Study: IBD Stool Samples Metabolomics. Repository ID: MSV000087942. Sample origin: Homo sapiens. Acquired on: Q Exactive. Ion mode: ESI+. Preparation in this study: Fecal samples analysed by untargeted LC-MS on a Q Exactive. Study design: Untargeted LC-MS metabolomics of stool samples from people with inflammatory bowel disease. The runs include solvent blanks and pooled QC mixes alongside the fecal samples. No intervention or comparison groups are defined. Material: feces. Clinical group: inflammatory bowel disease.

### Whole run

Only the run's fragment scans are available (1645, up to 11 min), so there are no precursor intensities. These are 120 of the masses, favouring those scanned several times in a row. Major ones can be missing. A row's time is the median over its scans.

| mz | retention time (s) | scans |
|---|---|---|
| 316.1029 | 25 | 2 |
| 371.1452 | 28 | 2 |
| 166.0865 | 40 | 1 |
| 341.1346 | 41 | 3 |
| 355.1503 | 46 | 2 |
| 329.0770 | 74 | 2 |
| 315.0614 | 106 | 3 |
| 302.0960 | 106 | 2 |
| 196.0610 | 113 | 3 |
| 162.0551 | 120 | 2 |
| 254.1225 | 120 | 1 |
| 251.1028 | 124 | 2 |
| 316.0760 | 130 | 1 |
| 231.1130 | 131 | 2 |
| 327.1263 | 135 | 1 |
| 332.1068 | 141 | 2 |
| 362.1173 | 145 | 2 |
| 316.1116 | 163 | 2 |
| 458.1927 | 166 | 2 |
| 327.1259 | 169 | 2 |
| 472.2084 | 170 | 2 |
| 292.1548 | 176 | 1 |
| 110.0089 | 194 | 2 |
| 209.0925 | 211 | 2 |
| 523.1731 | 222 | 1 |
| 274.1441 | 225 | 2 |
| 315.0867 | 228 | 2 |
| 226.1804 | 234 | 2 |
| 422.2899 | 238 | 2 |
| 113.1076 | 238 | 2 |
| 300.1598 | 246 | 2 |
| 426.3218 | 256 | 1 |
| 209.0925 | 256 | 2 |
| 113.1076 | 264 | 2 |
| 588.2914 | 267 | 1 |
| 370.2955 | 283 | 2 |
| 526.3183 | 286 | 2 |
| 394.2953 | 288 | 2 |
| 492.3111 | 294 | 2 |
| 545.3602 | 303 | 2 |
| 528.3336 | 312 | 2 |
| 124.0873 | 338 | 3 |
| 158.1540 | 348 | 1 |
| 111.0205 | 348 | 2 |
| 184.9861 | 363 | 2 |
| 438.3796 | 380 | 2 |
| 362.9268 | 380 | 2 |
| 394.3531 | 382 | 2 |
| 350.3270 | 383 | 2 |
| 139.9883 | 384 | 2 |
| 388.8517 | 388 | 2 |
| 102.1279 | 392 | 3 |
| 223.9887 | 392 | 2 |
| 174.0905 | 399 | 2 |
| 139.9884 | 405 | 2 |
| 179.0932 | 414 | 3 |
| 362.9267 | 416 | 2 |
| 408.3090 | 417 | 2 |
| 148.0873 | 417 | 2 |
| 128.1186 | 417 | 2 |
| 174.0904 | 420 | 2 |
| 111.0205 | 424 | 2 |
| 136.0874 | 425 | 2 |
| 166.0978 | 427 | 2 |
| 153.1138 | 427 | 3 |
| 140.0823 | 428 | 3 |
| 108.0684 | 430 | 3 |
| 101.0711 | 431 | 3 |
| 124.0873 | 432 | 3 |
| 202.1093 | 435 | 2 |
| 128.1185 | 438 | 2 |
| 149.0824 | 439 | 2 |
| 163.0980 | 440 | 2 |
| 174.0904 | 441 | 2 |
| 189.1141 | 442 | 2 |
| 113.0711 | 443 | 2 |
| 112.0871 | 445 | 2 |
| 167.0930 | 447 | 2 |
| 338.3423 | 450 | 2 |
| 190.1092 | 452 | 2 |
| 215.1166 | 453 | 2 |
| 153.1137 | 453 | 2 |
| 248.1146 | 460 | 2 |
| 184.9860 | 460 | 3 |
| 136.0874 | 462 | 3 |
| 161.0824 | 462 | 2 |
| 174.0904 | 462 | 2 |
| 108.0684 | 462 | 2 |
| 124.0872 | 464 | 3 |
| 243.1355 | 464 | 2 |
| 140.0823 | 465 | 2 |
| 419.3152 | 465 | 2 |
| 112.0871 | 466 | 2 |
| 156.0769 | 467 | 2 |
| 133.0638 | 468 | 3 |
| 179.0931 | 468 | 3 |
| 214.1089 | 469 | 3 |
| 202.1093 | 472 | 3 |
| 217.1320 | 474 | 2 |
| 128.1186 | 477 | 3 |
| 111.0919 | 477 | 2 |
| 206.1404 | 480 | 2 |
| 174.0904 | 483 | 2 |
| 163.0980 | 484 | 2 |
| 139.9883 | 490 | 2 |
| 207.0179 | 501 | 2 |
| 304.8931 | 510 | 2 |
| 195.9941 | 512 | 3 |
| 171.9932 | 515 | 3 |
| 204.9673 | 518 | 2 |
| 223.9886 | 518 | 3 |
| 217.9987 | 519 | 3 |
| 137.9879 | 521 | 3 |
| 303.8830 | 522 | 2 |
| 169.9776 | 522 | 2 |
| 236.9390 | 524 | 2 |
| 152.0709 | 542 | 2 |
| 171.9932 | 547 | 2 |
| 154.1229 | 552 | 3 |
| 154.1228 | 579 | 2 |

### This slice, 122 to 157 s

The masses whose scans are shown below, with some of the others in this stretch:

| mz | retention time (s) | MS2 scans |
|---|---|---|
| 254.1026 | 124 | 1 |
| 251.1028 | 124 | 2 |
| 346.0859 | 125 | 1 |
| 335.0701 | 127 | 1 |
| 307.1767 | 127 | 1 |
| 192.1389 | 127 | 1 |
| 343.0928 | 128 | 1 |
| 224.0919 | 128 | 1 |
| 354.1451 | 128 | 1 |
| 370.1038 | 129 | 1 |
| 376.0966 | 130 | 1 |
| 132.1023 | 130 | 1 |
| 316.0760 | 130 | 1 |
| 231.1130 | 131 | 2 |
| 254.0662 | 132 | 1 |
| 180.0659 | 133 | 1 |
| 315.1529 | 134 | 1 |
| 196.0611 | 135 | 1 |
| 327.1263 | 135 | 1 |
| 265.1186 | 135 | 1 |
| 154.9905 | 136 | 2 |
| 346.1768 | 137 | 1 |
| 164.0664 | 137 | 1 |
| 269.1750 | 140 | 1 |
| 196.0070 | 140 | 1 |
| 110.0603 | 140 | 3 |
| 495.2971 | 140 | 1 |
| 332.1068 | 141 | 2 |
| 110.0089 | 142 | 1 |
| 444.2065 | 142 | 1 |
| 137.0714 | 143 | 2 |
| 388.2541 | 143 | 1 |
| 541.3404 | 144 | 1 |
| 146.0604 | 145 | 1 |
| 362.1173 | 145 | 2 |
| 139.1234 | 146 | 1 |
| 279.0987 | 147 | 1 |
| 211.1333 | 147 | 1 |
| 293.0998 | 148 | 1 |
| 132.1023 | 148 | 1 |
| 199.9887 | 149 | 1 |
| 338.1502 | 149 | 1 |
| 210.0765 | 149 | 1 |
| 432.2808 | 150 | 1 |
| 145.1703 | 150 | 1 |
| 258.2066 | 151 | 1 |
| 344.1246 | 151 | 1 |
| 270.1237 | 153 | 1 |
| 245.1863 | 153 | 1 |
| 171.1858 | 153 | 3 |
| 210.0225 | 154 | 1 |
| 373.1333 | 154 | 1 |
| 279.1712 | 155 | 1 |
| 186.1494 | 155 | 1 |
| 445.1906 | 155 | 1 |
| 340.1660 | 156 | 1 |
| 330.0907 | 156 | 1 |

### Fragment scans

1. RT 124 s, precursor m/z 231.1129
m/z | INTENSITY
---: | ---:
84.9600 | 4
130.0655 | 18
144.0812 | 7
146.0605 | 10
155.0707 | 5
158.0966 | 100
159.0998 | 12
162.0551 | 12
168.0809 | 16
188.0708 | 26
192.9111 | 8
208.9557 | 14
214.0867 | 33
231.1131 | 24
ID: Tentative: Tetrahydroharman-3-carboxylic acid (C13H14N2O2, [M+H]+), CC1NC(C(=O)O)Cc2c1[nH]c1ccccc21, or a close isomer.
Peak formulas, by exact mass: 130.0655: C9H8N+ loss of C4H7NO2 | 144.0812: C10H10N+ loss of C3H5NO2 | 146.0605: C9H8NO+ loss of C4H7NO | 158.0966: C11H12N+ loss of C2H3NO2 | 168.0809: C12H10N+ loss of CH5NO2 | 188.0708: C11H10NO2+ loss of C2H5N | 214.0867: C13H12NO2+ loss of NH3 | 231.1131: C13H15N2O2+ (precursor)

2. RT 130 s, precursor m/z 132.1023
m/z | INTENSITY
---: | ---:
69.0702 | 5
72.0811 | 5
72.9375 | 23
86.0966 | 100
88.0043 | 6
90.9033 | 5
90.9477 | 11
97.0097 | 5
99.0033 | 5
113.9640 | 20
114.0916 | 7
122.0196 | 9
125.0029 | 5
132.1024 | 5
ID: C6H14NO2+; most likely C6H13NO2 as [M+H]+. No structure assigned. Confidence 0.98. Likely class: Carboxylic acids and derivatives.
Peak formulas, by exact mass: 69.0702: C5H9+ loss of CH5NO2 | 72.0811: C4H10N+ loss of C2H4O2 | 86.0966: C5H12N+ loss of CH2O2 | 114.0916: C6H12NO+ loss of H2O | 132.1024: C6H14NO2+ (precursor)
Possible structures for C6H13NO2 [M+H]+ (probability): Leucine, CC(C)CC(N)C(=O)O 29% | Isoleucine, CCC(C)C(N)C(=O)O 12% | Norleucine, CCCCC(N)C(=O)O 5% | something else 54%

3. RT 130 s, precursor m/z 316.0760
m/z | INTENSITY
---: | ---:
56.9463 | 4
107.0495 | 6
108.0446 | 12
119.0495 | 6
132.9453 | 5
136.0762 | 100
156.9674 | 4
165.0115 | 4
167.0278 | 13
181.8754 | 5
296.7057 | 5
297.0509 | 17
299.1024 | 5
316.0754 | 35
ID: C15H14N3O3S+; most likely C15H13N3O3S as [M+H]+. No structure assigned. This scan alone may not settle the call. Confidence 0.77.
Peak formulas, by exact mass: 107.0495: C7H7O+ | 108.0446: C6H6NO+ | 119.0495: C8H7O+ loss of C7H7N3O2S | 136.0762: C8H10NO+ loss of C7H4N2O2S | 165.0115: C7H5N2OS+ loss of C8H9NO2 | 167.0278: C7H7N2OS+ loss of C8H7NO2 | 316.0754: C15H14N3O3S+ (precursor)

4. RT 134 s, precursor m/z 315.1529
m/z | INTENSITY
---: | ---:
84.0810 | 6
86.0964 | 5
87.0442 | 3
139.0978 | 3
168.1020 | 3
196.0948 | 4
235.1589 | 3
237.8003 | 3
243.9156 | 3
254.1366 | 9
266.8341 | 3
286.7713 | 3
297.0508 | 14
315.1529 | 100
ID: Tentative composition C12H24N2NaO6+. Another ion of the same compound would help confirm this.

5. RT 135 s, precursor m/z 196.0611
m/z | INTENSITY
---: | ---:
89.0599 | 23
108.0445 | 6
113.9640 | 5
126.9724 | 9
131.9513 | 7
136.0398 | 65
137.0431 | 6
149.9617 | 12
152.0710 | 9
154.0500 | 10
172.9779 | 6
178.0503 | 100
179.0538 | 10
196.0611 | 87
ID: C9H9NO4, seen as [M+H]+; assigned to N-Acetyl Mesalazine, CC(=O)Nc1ccc(O)c(C(=O)O)c1. Confidence 0.91.
Peak formulas, by exact mass: 108.0445: C6H6NO+ loss of C3H4O3 | 136.0398: C7H6NO2+ loss of C2H4O2 | 152.0710: C8H10NO2+ loss of CO2 | 154.0500: C7H8NO3+ loss of C2H2O | 178.0503: C9H8NO3+ loss of H2O | 196.0611: C9H10NO4+ (precursor)
Possible structures for C9H9NO4 [M+H]+ (probability): N-Acetyl Mesalazine, CC(=O)Nc1ccc(O)c(C(=O)O)c1 91% | something else 9%

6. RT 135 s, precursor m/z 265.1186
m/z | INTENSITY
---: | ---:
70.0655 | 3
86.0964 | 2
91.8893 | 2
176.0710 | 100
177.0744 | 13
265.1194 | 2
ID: C13H17N2O4+; most likely C13H16N2O4 as [M+H]+. No structure assigned. Confidence 0.71.
Peak formulas, by exact mass: 176.0710: C10H10NO2+ loss of C3H7NO2 | 265.1194: C13H17N2O4+ (precursor)

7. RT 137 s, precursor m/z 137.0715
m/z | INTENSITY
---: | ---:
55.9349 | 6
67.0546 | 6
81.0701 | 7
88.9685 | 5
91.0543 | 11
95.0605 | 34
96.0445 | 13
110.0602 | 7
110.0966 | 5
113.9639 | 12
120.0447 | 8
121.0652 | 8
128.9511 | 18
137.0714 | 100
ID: Composition C7H9N2O+; not identified further. Confidence 0.91.
Peak formulas, by exact mass: 67.0546: C5H7+ loss of C2H2N2O | 81.0701: C6H9+ loss of CN2O | 95.0605: C5H7N2+ loss of C2H2O | 96.0445: C5H6NO+ loss of C2H3N | 110.0602: C6H8NO+ loss of HCN | 120.0447: C7H6NO+ loss of NH3 | 137.0714: C7H9N2O+ (precursor)

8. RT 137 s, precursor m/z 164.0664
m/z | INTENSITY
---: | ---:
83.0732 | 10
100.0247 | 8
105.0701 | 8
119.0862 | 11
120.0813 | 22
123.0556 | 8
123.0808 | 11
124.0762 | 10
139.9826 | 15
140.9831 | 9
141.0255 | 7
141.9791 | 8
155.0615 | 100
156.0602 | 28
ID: Small ions: 119.0862 C9H11+, 105.0701 C8H9+. Formula: undetermined. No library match.

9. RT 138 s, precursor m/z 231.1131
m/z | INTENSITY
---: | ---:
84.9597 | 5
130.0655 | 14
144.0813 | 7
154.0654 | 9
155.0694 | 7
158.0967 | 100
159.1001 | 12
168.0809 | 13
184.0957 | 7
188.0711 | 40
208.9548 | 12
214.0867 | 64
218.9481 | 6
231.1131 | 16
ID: [M+H]+ of Tetrahydroharman-3-carboxylic acid (C13H14N2O2); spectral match. CC1NC(C(=O)O)Cc2c1[nH]c1ccccc21.
Peak formulas, by exact mass: 130.0655: C9H8N+ indolylmethyl (quinolinium) | 144.0813: C10H10N+ loss of C3H5NO2 | 154.0654: C11H8N+ loss of C2H7NO2 | 158.0967: C11H12N+ loss of C2H3NO2 | 168.0809: C12H10N+ loss of CH5NO2 | 188.0711: C11H10NO2+ loss of C2H5N | 214.0867: C13H12NO2+ loss of NH3 | 231.1131: C13H15N2O2+ (precursor)

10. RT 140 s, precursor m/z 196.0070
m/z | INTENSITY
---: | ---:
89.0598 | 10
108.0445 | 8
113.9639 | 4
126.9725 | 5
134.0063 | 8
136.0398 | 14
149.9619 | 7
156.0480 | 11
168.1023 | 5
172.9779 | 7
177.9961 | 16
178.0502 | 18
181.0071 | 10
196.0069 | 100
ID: Mass differences fit H2O to 177.9961. Small ions: 108.0445 C6H6NO+. Formula: undetermined. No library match.

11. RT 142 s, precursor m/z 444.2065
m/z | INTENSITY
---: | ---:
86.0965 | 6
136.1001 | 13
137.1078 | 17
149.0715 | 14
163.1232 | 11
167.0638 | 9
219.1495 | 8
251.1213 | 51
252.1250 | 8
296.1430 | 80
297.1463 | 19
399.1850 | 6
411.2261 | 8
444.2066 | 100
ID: Small ions: 163.1232 C10H15N2+, 137.1078 C8H13N2+, 86.0965 C5H12N+. Formula candidates: C22H30N5O3S+, score 0.14. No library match.

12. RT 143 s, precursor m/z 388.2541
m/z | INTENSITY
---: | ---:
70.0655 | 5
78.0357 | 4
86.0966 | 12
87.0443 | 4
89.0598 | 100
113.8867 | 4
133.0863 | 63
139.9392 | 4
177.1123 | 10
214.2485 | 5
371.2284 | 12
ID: [M+NH4]+ of C16H34O9, probably Octaethylene glycol, OCCOCCOCCOCCOCCOCCOCCOCCO. Confidence 0.90.
Peak formulas, by exact mass: 87.0443: C4H7O2+ | 89.0598: C4H9O2+ from *CCOCCO | 133.0863: C6H13O3+ from *CCOCCOCCO | 177.1123: C8H17O4+ from *CCOCCOCCOCCO | 371.2284: C16H35O9+ loss of NH3
Possible structures for C16H34O9 [M+NH4]+ (probability): Octaethylene glycol, OCCOCCOCCOCCOCCOCCOCCOCCO 90% | something else 10%

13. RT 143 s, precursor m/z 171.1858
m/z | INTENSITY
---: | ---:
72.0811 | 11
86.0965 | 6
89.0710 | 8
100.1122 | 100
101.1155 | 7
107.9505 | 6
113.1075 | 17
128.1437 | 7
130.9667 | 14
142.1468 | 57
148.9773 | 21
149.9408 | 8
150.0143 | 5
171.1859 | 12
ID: C10H23N2+; most likely C10H22N2 as [M+H]+. No structure assigned. Confidence 0.88.
Peak formulas, by exact mass: 72.0811: C4H10N+ loss of C6H13N | 86.0965: C5H12N+ loss of C5H11N | 100.1122: C6H14N+ loss of C4H9N | 113.1075: C6H13N2+ loss of C4H10 | 128.1437: C8H18N+ loss of C2H5N | 171.1859: C10H23N2+ (precursor)
Possible structures for C10H22N2 [M+H]+ (probability): N,N,N',N'-tetraethylethene-1,2-diamine, CCN(C=CN(CC)CC)CC 17% | something else 83%

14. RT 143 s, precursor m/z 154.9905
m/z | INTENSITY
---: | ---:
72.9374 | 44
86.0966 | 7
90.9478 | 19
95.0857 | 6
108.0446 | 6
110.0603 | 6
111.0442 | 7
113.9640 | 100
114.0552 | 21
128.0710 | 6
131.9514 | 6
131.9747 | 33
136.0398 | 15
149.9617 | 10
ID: Probably not a sample metabolite as such: iron adduct ion, FeC4H7N2O+. Confidence 0.97.

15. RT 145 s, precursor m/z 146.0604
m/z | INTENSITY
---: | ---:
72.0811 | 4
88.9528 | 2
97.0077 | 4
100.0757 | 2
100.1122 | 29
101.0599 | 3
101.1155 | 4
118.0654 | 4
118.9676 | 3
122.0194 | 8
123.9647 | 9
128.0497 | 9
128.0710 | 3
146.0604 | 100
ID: Composition C9H8NO+; not identified further. This scan alone may not settle the call.

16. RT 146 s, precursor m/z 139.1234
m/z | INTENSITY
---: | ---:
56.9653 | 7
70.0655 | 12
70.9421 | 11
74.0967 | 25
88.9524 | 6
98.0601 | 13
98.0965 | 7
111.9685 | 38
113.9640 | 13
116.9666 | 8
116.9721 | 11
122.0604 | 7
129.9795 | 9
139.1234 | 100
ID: Tentative composition C8H15N2+. This spectrum alone may not be enough to confirm it.

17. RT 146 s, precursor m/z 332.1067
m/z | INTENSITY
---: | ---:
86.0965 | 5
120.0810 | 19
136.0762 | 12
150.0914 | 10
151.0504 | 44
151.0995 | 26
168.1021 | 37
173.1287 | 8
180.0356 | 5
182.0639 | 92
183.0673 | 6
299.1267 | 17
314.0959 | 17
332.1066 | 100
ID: C16H18N3O3S+; most likely C16H17N3O3S as [M+H]+. No structure assigned. Confidence 0.96. Likely class: Benzimidazoles.
Peak formulas, by exact mass: 86.0965: C5H12N+ | 120.0810: C8H10N+ | 136.0762: C8H10NO+ loss of C8H8N2O2S | 150.0914: C9H12NO+ loss of C7H6N2O2S | 151.0504: C7H7N2O2+ loss of C9H11NOS | 151.0995: C9H13NO+• | 168.1021: C9H14NO2+ loss of C7H4N2OS | 182.0639: C9H12NOS+ loss of C7H6N2O2 | 299.1267: C16H17N3O3+• | 314.0959: C16H16N3O2S+ loss of H2O | 332.1066: C16H18N3O3S+ (precursor)

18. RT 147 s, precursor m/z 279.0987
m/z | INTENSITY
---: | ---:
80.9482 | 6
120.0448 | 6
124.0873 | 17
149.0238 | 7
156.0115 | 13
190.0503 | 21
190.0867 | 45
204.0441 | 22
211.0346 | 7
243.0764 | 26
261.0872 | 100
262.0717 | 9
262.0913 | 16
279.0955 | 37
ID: Tentative composition C13H15N2O5+. This scan alone may not settle the call. Confidence 0.76.
Peak formulas, by exact mass: 120.0448: C7H6NO+ loss of C6H9NO4 | 149.0238: C8H5O3+ loss of C5H10N2O2 | 190.0503: C10H8NO3+ loss of C3H7NO2 | 190.0867: C11H12NO2+ loss of C2H3NO3 | 211.0346: C8H7N2O5+ loss of C5H8 | 243.0764: C13H11N2O3+ loss of 2 H2O | 261.0872: C13H13N2O4+ loss of H2O | 262.0717: C13H12NO5+ loss of NH3 | 279.0955: C13H15N2O5+ (precursor)

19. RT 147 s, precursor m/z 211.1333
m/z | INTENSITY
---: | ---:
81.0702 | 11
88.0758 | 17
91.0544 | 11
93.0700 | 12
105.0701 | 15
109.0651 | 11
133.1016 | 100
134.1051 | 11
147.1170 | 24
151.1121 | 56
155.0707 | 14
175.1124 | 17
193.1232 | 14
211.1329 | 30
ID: [M+H]+ of C12H18O3, probably Jasmonic acid, CCC=CCC1C(=O)CCC1CC(=O)O. Confidence 0.80.
Peak formulas, by exact mass: 81.0702: C6H9+ loss of C6H10O3 | 91.0544: C7H7+ loss of C5H12O3 | 93.0700: C7H9+ loss of C5H10O3 | 105.0701: C8H9+ loss of C4H10O3 | 109.0651: C7H9O+ loss of C5H10O2 | 133.1016: C10H13+ loss of C2H6O3 | 147.1170: C11H15+ loss of CH2O2 + H2O | 151.1121: C10H15O+ from *C1CCC(=O)C1CC=CCC | 155.0707: C8H11O3+ from *CC1C(=O)CCC1CC(=O)O | 175.1124: C12H15O+ loss of 2 H2O | 193.1232: C12H17O2+ loss of H2O | 211.1329: C12H19O3+ (precursor)
Possible structures for C12H18O3 [M+H]+ (probability): Jasmonic acid, CCC=CCC1C(=O)CCC1CC(=O)O 80% | something else 20%

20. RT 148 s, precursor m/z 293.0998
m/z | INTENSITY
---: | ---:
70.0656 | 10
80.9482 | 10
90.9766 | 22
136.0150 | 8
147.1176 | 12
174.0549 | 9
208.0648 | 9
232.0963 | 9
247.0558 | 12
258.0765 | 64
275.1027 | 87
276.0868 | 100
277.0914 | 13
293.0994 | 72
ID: Tentative composition C13H18NaO6+. Another ion of the same compound would help confirm this. Much of the strong signal is not assigned to this ion.

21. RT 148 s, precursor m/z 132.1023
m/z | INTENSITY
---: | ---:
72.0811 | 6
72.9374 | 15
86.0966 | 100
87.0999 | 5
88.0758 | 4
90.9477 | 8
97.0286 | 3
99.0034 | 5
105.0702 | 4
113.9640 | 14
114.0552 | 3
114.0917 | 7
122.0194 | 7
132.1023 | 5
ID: C6H14NO2+; most likely C6H13NO2 as [M+H]+. No structure assigned. Confidence 0.99. Likely class: Carboxylic acids and derivatives.
Peak formulas, by exact mass: 72.0811: C4H10N+ loss of C2H4O2 | 86.0966: C5H12N+ loss of CH2O2 | 88.0758: C4H10NO+ loss of C2H4O | 114.0917: C6H12NO+ loss of H2O | 132.1023: C6H14NO2+ (precursor)
Possible structures for C6H13NO2 [M+H]+ (probability): Leucine, CC(C)CC(N)C(=O)O 14% | Isoleucine, CCC(C)C(N)C(=O)O 12% | Norleucine, CCCCC(N)C(=O)O 5% | something else 69%

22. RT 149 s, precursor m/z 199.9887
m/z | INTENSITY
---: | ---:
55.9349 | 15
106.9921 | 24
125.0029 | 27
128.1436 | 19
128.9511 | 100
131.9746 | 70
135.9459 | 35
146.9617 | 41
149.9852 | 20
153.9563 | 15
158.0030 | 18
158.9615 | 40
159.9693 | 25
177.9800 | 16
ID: Reads as inorganic or metal-containing ion. Confidence 0.80.

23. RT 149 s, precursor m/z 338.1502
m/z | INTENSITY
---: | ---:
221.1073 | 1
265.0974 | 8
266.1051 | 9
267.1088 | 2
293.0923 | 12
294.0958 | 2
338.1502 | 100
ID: [M+H]+ of C19H19N3O3, probably Zolpidem carboxylic acid, Cc1ccc2nc(-c3ccc(C(=O)O)cc3)c(CC(=O)N(C)C)n2c1. Confidence 0.86. Likely class: Azoles.
Peak formulas, by exact mass: 221.1073: C15H13N2+ loss of C4H7NO3 | 265.0974: C16H13N2O2+ from *Cc1c(-c2ccc(C(=O)O)cc2)nc2ccc(C)cn12 | 266.1051: C16H14N2O2+• | 293.0923: C17H13N2O3+ loss of C2H7N | 338.1502: C19H20N3O3+ (precursor)
Possible structures for C19H19N3O3 [M+H]+ (probability): Zolpidem carboxylic acid, Cc1ccc2nc(-c3ccc(C(=O)O)cc3)c(CC(=O)N(C)C)n2c1 86% | Cc1ccc(-c2nc3ccc(C(=O)O)cn3c2CC(=O)N(C)C)cc1 9% | something else 5%

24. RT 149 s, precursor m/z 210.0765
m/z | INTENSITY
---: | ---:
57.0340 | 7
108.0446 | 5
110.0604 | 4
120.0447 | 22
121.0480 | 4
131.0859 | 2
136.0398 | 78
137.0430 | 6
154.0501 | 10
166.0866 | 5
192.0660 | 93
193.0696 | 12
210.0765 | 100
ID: [M+H]+ of C10H11NO4, probably 2-hydroxy-5-(propanoylamino)benzoic acid, CCC(=O)Nc1ccc(O)c(C(=O)O)c1. Confidence 0.75. Likely class: Benzene and substituted derivatives.
Peak formulas, by exact mass: 57.0340: C3H5O+ loss of C7H7NO3 | 108.0446: C6H6NO+ loss of C4H6O3 | 110.0604: C6H8NO+ loss of C4H4O3 | 120.0447: C7H6NO+ loss of C3H6O3 | 136.0398: C7H6NO2+ loss of C3H6O2 | 154.0501: C7H8NO3+ from *Nc1ccc(O)c(C(=O)O)c1 | 166.0866: C9H12NO2+ loss of CO2 | 192.0660: C10H10NO3+ loss of H2O | 210.0765: C10H12NO4+ (precursor)
Possible structures for C10H11NO4 [M+H]+ (probability): 2-hydroxy-5-(propanoylamino)benzoic acid, CCC(=O)Nc1ccc(O)c(C(=O)O)c1 75% | 5-amino-2-hydroxy-3-propanoylbenzoic acid, CCC(=O)c1cc(N)cc(C(=O)O)c1O 5% | something else 20%

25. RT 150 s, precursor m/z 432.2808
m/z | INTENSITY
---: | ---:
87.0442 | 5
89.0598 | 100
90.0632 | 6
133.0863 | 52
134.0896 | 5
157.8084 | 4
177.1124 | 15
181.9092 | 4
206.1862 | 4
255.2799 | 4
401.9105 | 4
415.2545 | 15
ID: [M+NH4]+ of C18H38O10, probably Nonaethylene glycol, OCCOCCOCCOCCOCCOCCOCCOCCOCCO. Confidence 0.86. Likely class: Organooxygen compounds.
Peak formulas, by exact mass: 87.0442: C4H7O2+ | 89.0598: C4H9O2+ from *CCOCCO | 133.0863: C6H13O3+ from *CCOCCOCCO | 177.1124: C8H17O4+ from *CCOCCOCCOCCO | 415.2545: C18H39O10+ loss of NH3
Possible structures for C18H38O10 [M+NH4]+ (probability): Nonaethylene glycol, OCCOCCOCCOCCOCCOCCOCCOCCOCCO 86% | something else 14%

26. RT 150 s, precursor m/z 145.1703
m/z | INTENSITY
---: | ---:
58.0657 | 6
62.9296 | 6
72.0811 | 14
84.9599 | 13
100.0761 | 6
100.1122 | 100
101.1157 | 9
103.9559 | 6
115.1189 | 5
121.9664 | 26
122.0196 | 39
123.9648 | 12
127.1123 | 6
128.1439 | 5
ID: C8H21N2+; most likely C8H20N2 as [M+H]+. No structure assigned. Confidence 0.91. Likely class: Organonitrogen compounds.
Peak formulas, by exact mass: 58.0657: C3H8N+ loss of C5H13N | 72.0811: C4H10N+ loss of C4H11N | 100.1122: C6H14N+ loss of C2H7N | 128.1439: C8H18N+ loss of NH3
Possible structures for C8H20N2 [M+H]+ (probability): N,N'-diethylbutane-1,4-diamine, CCNCCCCNCC 32% | something else 68%

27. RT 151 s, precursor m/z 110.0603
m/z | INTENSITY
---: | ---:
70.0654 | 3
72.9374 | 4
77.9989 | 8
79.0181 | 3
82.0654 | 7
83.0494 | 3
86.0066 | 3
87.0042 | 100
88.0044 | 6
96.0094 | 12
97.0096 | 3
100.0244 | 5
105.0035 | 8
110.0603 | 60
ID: Composition C6H8NO+; not identified further. This scan alone may not settle the call. Much of the strong signal is not assigned to this ion.

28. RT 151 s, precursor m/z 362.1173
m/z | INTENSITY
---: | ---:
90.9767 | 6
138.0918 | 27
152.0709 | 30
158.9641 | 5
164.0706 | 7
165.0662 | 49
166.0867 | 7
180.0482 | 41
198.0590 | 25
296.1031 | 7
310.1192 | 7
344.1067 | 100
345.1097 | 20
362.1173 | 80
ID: C17H20N3O4S+; most likely C17H19N3O4S as [M+H]+. No structure assigned. Confidence 0.98.
Peak formulas, by exact mass: 138.0918: C8H12NO+ | 152.0709: C8H10NO2+ | 164.0706: C9H10NO2+ loss of C8H10N2O2S | 165.0662: C8H9N2O2+ loss of C9H11NO2S | 166.0867: C9H12NO2+ loss of C8H8N2O2S | 180.0482: C9H10NOS+ loss of C8H10N2O3 | 198.0590: C9H12NO2S+ loss of C8H8N2O2 | 296.1031: C16H14N3O3+ | 310.1192: C17H16N3O3+ | 344.1067: C17H18N3O3S+ loss of H2O | 362.1173: C17H20N3O4S+ (precursor)

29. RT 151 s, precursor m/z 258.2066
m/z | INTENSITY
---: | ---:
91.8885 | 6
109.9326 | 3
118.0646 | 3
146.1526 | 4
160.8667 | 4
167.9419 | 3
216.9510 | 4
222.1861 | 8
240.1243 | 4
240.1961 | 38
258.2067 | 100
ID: C14H28NO3+; most likely C14H27NO3 as [M+H]+. No structure assigned. Confidence 0.74.
Peak formulas, by exact mass: 118.0646: C8H8N+ | 222.1861: C14H24NO+ loss of 2 H2O | 240.1961: C14H26NO2+ loss of H2O | 258.2067: C14H28NO3+ (precursor)
Possible structures for C14H27NO3 [M+H]+ (probability): CC1NC(CCCCCCCC(=O)O)CCC1O 11% | something else 89%

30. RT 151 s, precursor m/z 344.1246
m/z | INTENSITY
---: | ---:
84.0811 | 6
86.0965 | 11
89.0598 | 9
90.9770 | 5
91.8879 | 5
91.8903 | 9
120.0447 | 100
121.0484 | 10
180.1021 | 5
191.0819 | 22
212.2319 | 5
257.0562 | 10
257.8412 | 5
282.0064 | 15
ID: Tentative composition C17H18N3O5+. Another ion of the same compound would help confirm this. Confidence 0.66.
Peak formulas, by exact mass: 84.0811: C5H10N+ | 86.0965: C5H12N+ | 120.0447: C7H6NO+ | 180.1021: C10H14NO2+ loss of C7H4N2O3 | 191.0819: C10H11N2O2+ loss of C7H7NO3 | 257.0562: C13H9N2O4+ loss of C4H9NO

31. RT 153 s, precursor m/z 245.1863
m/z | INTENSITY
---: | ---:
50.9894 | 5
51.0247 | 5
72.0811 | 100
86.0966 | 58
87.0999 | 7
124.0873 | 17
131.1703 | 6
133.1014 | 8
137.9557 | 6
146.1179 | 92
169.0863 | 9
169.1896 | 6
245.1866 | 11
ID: C12H25N2O3+; most likely C12H24N2O3 as [M+H]+. No structure assigned. Confidence 0.97. Likely class: Carboxylic acids and derivatives.
Peak formulas, by exact mass: 72.0811: C4H10N+ loss of C8H15NO3 | 86.0966: C5H12N+ loss of C7H13NO3 | 133.1014: C10H13+ | 146.1179: C7H16NO2+ loss of C5H9NO | 245.1866: C12H25N2O3+ (precursor)

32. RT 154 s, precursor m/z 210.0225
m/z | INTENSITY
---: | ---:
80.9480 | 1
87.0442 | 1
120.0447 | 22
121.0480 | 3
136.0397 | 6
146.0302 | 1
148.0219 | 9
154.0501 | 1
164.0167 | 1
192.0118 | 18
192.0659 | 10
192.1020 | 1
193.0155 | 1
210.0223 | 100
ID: Tentative composition C9H8NO3S+. Confidence 0.76.
Peak formulas, by exact mass: 120.0447: C7H6NO+ loss of C2H2O2S | 136.0397: C7H6NO2+ loss of C2H2OS | 148.0219: C8H6NS+ loss of CH2O3 | 192.0118: C9H6NO2S+ loss of H2O | 210.0223: C9H8NO3S+ (precursor)

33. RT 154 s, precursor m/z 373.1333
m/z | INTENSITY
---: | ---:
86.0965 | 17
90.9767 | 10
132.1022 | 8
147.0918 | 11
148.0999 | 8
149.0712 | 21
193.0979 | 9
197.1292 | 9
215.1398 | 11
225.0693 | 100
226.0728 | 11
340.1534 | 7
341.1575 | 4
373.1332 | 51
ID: Tentative composition C18H21N4O3S+. Another ion of the same compound would help confirm this. Confidence 0.56.
Peak formulas, by exact mass: 86.0965: C5H12N+ | 132.1022: C6H14NO2+ | 147.0918: C9H11N2+ | 149.0712: C8H9N2O+ | 193.0979: C10H13N2O2+ loss of C8H8N2OS | 197.1292: C10H17N2O2+ loss of C8H4N2OS | 225.0693: C10H13N2O2S+ loss of C8H8N2O | 373.1332: C18H21N4O3S+ (precursor)

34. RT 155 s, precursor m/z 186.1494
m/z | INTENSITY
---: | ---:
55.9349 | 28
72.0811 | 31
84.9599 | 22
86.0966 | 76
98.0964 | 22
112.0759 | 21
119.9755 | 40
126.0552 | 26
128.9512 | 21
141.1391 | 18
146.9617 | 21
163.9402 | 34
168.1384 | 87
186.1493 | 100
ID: Tentative composition C10H20NO2+.

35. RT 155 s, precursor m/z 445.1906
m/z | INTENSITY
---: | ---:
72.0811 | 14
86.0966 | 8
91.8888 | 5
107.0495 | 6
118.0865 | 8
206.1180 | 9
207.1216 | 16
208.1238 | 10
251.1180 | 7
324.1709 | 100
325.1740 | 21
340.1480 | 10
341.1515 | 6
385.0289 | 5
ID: Small ions: 118.0865 C5H12NO2+, 107.0495 C7H7O+, 86.0966 C5H12N+, 72.0811 C4H10N+. Formula candidates: C22H29N4O4S+, score 0.32. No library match.

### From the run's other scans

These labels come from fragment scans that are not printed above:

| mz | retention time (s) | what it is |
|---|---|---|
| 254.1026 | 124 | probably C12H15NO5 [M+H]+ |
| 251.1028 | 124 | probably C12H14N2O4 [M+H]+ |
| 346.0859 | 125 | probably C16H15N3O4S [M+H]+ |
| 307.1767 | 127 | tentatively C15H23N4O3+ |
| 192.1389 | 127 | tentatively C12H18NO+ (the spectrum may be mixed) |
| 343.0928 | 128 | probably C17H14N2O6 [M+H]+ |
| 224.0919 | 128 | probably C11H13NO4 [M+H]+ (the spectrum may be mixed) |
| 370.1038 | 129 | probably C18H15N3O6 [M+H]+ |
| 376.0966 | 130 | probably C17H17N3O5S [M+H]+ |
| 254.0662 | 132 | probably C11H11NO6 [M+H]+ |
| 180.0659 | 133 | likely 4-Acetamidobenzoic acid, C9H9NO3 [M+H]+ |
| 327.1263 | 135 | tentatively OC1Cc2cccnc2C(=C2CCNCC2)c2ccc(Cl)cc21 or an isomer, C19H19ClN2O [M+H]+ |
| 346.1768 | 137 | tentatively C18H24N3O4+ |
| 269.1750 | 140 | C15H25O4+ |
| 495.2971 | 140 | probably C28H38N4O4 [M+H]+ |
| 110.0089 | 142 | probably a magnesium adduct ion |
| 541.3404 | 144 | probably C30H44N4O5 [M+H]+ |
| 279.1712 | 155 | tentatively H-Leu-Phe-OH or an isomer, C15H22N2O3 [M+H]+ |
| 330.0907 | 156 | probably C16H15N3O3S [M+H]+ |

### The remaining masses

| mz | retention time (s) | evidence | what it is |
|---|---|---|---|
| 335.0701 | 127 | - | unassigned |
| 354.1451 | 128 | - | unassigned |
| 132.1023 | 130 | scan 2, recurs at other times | probably C6H13NO2 [M+H]+ (perhaps background, or a peak's tail) |
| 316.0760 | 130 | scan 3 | probably C15H13N3O3S [M+H]+ |
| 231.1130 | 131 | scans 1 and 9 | putatively Tetrahydroharman-3-carboxylic acid, C13H14N2O2 [M+H]+ |
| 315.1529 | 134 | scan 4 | tentatively C12H24N2NaO6+ |
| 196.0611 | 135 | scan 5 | N-Acetyl Mesalazine, C9H9NO4 [M+H]+ |
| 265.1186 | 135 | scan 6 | probably C13H16N2O4 [M+H]+ |
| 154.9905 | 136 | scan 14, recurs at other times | probably an iron adduct ion (perhaps background, or a peak's tail) |
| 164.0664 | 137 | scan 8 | unassigned |
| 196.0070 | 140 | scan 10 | unassigned |
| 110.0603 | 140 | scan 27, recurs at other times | probably C6H8NO+ (the spectrum may be mixed) (perhaps background, or a peak's tail) |
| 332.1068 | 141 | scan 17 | probably C16H17N3O3S [M+H]+ |
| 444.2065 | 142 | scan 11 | unassigned |
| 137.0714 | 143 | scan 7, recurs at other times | C7H9N2O+ (perhaps background, or a peak's tail) |
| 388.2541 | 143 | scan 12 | likely Octaethylene glycol, C16H34O9 [M+NH4]+, usually a lab contaminant |
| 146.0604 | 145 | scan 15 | probably C9H8NO+ |
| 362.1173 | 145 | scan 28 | probably C17H19N3O4S [M+H]+ |
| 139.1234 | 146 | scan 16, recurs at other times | tentatively C8H15N2+ (perhaps background, or a peak's tail) |
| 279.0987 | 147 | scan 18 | tentatively C13H15N2O5+ |
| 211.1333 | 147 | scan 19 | likely Jasmonic acid, C12H18O3 [M+H]+ |
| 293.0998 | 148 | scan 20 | tentatively C13H18NaO6+ (the spectrum may be mixed) |
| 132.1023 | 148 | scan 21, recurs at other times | probably C6H13NO2 [M+H]+ (perhaps background, or a peak's tail) |
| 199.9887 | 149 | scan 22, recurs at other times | probably an inorganic or metal-containing ion (perhaps background, or a peak's tail) |
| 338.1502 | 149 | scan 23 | likely Zolpidem carboxylic acid, C19H19N3O3 [M+H]+ |
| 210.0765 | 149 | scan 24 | likely 2-hydroxy-5-(propanoylamino)benzoic acid, C10H11NO4 [M+H]+ |
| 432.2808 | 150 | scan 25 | likely Nonaethylene glycol, C18H38O10 [M+NH4]+, usually a lab contaminant |
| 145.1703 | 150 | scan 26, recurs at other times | probably C8H20N2 [M+H]+ (perhaps background, or a peak's tail) |
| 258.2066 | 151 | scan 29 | probably C14H27NO3 [M+H]+ |
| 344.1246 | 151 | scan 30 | tentatively C17H18N3O5+ |
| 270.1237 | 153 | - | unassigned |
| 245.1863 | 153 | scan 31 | probably C12H24N2O3 [M+H]+ |
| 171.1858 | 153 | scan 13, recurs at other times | probably C10H22N2 [M+H]+ (perhaps background, or a peak's tail) |
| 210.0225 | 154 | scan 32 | tentatively C9H8NO3S+ |
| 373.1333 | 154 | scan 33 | tentatively C18H21N4O3S+ |
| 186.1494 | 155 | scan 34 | tentatively C10H20NO2+ |
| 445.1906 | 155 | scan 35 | unassigned |
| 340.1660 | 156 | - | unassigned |